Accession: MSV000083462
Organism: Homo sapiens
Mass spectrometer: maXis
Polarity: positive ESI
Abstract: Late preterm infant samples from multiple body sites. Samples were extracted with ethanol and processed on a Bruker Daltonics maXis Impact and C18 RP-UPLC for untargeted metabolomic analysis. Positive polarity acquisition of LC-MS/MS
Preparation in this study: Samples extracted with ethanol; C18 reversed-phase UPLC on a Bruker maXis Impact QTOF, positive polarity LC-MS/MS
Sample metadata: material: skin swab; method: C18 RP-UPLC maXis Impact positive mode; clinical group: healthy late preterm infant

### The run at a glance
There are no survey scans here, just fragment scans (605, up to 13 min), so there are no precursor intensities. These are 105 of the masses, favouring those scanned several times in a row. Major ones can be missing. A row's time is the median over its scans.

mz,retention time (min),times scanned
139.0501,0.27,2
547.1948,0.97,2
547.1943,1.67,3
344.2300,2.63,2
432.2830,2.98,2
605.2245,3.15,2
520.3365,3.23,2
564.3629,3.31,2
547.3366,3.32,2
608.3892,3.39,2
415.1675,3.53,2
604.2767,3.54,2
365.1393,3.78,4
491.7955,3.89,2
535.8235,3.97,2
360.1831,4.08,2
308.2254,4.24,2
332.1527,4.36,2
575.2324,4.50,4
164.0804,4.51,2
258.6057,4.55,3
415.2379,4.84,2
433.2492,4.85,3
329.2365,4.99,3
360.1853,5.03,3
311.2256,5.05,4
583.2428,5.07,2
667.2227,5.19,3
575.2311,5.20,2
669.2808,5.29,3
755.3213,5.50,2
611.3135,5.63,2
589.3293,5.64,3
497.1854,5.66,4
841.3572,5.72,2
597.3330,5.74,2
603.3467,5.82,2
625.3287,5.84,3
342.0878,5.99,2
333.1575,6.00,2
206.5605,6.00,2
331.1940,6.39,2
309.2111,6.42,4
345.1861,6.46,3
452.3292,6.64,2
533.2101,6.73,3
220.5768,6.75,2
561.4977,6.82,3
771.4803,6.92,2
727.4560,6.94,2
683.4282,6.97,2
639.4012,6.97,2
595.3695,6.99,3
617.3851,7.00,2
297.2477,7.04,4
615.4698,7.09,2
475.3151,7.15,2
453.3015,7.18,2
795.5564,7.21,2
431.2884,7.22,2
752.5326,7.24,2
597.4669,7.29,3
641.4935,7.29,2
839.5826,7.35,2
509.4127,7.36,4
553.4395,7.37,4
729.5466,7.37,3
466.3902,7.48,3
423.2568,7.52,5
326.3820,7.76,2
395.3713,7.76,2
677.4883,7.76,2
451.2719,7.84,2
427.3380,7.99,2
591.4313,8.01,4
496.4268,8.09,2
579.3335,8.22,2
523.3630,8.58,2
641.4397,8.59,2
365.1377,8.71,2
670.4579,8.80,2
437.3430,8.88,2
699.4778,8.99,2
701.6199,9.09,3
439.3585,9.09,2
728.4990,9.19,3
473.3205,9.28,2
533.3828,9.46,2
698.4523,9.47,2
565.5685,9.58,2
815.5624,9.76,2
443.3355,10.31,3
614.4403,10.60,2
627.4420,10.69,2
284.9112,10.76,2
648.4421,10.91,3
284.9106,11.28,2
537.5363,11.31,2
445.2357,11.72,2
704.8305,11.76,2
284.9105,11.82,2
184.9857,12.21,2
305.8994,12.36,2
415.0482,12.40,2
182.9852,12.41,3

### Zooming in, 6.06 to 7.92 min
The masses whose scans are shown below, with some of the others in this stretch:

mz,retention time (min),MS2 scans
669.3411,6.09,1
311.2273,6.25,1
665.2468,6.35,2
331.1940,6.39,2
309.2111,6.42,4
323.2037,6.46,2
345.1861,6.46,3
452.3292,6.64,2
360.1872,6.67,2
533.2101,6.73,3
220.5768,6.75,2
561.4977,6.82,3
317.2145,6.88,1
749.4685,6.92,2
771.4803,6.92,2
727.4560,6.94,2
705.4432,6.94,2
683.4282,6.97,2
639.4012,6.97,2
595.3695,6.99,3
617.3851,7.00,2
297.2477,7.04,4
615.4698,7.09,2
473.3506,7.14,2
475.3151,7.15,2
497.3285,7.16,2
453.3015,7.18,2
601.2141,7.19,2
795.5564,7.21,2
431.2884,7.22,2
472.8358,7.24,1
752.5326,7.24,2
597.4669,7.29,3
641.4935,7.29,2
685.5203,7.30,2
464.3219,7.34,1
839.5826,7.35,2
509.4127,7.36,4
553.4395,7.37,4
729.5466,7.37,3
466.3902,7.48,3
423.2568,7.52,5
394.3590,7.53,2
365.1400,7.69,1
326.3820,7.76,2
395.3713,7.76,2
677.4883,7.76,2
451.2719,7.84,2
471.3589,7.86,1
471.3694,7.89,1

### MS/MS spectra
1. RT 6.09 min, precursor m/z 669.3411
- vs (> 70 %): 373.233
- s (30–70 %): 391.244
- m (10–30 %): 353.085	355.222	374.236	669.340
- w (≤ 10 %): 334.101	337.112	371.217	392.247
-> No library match. Formula candidates: C34H54O11P+, score 0.10.

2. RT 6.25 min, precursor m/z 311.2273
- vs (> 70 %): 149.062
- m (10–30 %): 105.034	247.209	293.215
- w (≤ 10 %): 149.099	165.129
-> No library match. Formula: undetermined. Losses from the precursor: H2O to 293.215, CH2O2 + H2O to 247.209.

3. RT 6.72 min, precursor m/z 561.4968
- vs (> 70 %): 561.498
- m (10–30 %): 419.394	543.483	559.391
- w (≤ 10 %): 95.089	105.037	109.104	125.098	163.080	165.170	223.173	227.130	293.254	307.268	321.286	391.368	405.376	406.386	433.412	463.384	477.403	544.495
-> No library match. Formula: undetermined. Losses from the precursor: H2O to 543.483. Fragments with one fitting formula: 125.098 C8H13O+.

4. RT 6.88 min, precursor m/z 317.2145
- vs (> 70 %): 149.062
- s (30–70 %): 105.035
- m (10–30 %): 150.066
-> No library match. Formula candidates: C17H33O3S+, score 0.73.

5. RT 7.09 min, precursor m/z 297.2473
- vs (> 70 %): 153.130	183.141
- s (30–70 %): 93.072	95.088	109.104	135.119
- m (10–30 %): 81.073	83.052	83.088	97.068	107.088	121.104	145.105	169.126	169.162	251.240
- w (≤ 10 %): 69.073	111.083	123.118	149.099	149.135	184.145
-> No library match. Formula: undetermined. Losses from the precursor: CH2O2 to 251.240. Fragments with one fitting formula: 107.088 C8H11+.

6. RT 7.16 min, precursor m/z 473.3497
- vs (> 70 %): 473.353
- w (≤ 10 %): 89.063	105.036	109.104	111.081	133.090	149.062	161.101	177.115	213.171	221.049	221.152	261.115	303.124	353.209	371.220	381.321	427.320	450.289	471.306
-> Tentative composition C26H49O7+. This scan alone may not settle the call.

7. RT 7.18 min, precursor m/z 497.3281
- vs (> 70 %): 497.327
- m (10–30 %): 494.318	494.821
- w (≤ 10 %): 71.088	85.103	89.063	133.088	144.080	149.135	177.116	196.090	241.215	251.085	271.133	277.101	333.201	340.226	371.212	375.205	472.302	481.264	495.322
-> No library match. Formula: undetermined. Fragments with one fitting formula: 149.135 C11H17+, 85.103 C6H13+.

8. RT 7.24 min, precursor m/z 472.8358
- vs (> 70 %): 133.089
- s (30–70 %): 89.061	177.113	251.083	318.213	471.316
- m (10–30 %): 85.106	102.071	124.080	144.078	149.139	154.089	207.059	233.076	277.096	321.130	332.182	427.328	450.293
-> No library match. Formula: undetermined. Fragments with one fitting formula: 149.139 C5H17N4O+, 89.061 C4H9O2+. Often a marker: 89.061 (polyethylene glycol unit); isomers are possible.

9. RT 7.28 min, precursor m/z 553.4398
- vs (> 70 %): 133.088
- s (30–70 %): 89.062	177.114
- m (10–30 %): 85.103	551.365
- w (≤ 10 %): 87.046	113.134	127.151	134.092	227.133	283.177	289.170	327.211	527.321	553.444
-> Tentative composition C28H61N2O8+. Another ion of the same compound would help confirm this. (p = 0.85).
Assigned peaks:
553.444 C28H61N2O8+ (precursor)
327.211 C13H31N2O7+
283.177 C12H27O7+
113.134 C8H17+
87.046 C4H7O2+

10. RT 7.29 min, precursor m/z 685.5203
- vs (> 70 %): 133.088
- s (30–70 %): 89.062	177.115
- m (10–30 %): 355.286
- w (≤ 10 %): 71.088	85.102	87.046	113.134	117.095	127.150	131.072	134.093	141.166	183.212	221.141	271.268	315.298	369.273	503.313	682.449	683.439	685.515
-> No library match. Formula: undetermined. Fragments with one fitting formula: 113.134 C8H17+, 87.046 C4H7O2+, 85.102 C6H13+.

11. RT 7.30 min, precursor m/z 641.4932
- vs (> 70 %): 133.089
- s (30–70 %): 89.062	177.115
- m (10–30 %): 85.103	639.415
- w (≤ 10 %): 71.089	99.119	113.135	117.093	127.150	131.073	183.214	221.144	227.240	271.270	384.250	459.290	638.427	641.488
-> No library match. Formula: undetermined. Fragments with one fitting formula: 127.150 C9H19+, 117.093 C6H13O2+, 113.135 C8H17+, 99.119 C7H15+.

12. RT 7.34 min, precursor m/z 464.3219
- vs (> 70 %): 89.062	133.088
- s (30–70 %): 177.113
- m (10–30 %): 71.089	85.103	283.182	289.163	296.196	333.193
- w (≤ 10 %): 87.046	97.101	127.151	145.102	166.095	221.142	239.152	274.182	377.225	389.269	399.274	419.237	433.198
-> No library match. Formula: undetermined. Fragments with one fitting formula: 97.101 C7H13+, 89.062 C4H9O2+, 87.046 C4H7O2+. Often a marker: 89.062 (polyethylene glycol unit); isomers are possible.

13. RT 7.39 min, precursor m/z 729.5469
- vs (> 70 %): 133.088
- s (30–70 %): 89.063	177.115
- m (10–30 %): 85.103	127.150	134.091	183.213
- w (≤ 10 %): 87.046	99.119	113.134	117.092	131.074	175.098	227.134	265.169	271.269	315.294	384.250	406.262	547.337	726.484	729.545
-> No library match. Formula: undetermined. Fragments with one fitting formula: 113.134 C8H17+, 87.046 C4H7O2+.

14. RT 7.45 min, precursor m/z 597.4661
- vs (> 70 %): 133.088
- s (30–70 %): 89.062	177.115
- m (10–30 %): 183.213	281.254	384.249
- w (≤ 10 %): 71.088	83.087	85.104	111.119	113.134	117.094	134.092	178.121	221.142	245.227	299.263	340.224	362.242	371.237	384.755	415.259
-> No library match. Formula: undetermined. Fragments with one fitting formula: 113.134 C8H17+, 111.119 C8H15+, 83.087 C6H11+.

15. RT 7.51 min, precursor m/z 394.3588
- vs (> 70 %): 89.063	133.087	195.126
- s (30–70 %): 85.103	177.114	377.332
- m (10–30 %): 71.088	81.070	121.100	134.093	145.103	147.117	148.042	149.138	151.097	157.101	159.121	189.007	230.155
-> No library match. Formula: undetermined. Losses from the precursor: NH3 to 377.332. Fragments with one fitting formula: 149.138 C5H17N4O+, 85.103 C6H13+.

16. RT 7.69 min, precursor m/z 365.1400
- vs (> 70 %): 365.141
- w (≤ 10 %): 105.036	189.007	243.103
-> Tentative composition C20H22NaO5+. This scan alone may not settle the call.

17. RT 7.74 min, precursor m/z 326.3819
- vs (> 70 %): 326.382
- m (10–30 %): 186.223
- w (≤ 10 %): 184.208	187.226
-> [M]+ of C22H48N; a weak lead is Didecyl-dimethylammonium, CCCCCCCCCC[N+](C)(C)CCCCCCCCCC or something close to it. (p = 0.70). Likely class: Organonitrogen compounds. This scan alone may not settle the call.
Assigned peaks:
326.382 C22H48N+ (precursor)
186.223 C12H28N+
184.208 C12H26N+

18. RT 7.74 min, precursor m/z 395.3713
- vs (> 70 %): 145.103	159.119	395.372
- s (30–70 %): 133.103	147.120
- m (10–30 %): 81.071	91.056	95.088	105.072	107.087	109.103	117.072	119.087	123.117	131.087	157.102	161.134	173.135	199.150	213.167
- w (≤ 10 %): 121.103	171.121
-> Ion C29H47+, likely [M+H-2H2O]+ of C29H50O2; structure open. (p = 0.89). Likely class: Steroids and steroid derivatives.
Assigned peaks:
395.372 C29H47+ (precursor)
199.150 C15H19+
161.134 C12H17+
159.119 C12H15+
157.102 C12H13+
145.103 C11H13+
133.103 C10H13+
131.087 C10H11+
123.117 C9H15+
121.103 C9H13+
119.087 C9H11+
117.072 C9H9+
109.103 C8H13+
107.087 C8H11+
105.072 C8H9+
91.056 C7H7+
81.071 C6H9+

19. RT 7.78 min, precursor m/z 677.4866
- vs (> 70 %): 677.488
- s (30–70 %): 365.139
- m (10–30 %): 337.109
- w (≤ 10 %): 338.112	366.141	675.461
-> Tentative composition C34H70NaO11+. Another ion of the same compound would help confirm this.

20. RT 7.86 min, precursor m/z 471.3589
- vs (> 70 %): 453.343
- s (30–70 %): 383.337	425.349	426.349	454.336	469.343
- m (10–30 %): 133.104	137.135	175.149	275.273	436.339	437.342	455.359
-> Tentative composition C29H47N2O3+. This scan alone may not settle the call.

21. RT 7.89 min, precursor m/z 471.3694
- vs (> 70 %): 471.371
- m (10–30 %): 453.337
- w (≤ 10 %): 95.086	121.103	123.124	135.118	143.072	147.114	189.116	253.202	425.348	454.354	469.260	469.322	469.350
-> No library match. Formula: undetermined. Fragments with one fitting formula: 135.118 C10H15+, 121.103 C9H13+.

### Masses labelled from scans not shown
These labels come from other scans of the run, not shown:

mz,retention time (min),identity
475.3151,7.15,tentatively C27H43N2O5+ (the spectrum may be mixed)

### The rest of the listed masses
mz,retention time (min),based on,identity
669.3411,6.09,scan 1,unknown
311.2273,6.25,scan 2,unknown
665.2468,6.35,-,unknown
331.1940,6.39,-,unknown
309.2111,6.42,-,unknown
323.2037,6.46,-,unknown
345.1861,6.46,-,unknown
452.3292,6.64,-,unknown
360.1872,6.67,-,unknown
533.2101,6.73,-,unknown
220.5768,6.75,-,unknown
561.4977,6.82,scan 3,unknown
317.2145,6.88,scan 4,unknown
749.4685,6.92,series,"likely a PEG-type polymer or detergent, in a series 44.026 Da apart in neutral mass"
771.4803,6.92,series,"likely a PEG-type polymer or detergent, in a series 44.026 Da apart in neutral mass"
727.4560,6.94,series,"likely a PEG-type polymer or detergent, in a series 44.026 Da apart in neutral mass"
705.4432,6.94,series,"likely a PEG-type polymer or detergent, in a series 44.026 Da apart in neutral mass"
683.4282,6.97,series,"likely a PEG-type polymer or detergent, in a series 44.026 Da apart in neutral mass"
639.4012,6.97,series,"likely a PEG-type polymer or detergent, in a series 44.026 Da apart in neutral mass"
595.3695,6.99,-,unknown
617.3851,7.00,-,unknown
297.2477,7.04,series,"likely a PEG-type polymer or detergent, in a series 44.026 Da apart in neutral mass"
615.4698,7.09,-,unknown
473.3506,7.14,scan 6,"tentatively C26H49O7+, in a PEG-type series, so probably a contaminant"
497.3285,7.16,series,"likely a PEG-type polymer or detergent, in a series 44.026 Da apart in neutral mass"
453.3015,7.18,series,"likely a PEG-type polymer or detergent, in a series 44.026 Da apart in neutral mass"
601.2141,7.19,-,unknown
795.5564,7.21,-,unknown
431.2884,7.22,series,"likely a PEG-type polymer or detergent, in a series 44.026 Da apart in neutral mass"
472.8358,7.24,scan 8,unknown
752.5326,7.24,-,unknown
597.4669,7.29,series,"likely a PEG-type polymer or detergent, in a series 44.026 Da apart in neutral mass"
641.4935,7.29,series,"likely a PEG-type polymer or detergent, in a series 44.026 Da apart in neutral mass"
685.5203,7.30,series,"likely a PEG-type polymer or detergent, in a series 44.026 Da apart in neutral mass"
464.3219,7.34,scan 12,unknown
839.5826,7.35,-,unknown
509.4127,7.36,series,"likely a PEG-type polymer or detergent, in a series 44.026 Da apart in neutral mass"
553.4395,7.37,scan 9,tentatively C28H61N2O8+
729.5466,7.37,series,"likely a PEG-type polymer or detergent, in a series 44.026 Da apart in neutral mass"
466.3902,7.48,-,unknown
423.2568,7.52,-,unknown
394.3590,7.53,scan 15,unknown
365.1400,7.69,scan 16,tentatively C20H22NaO5+
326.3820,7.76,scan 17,"tentatively Didecyl-dimethylammonium or an isomer, C22H48N [M]+, usually a lab contaminant"
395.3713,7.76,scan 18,probably C29H50O2 [M+H-2H2O]+
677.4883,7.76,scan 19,tentatively C34H70NaO11+
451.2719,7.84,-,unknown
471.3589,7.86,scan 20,tentatively C29H47N2O3+
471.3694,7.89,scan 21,unknown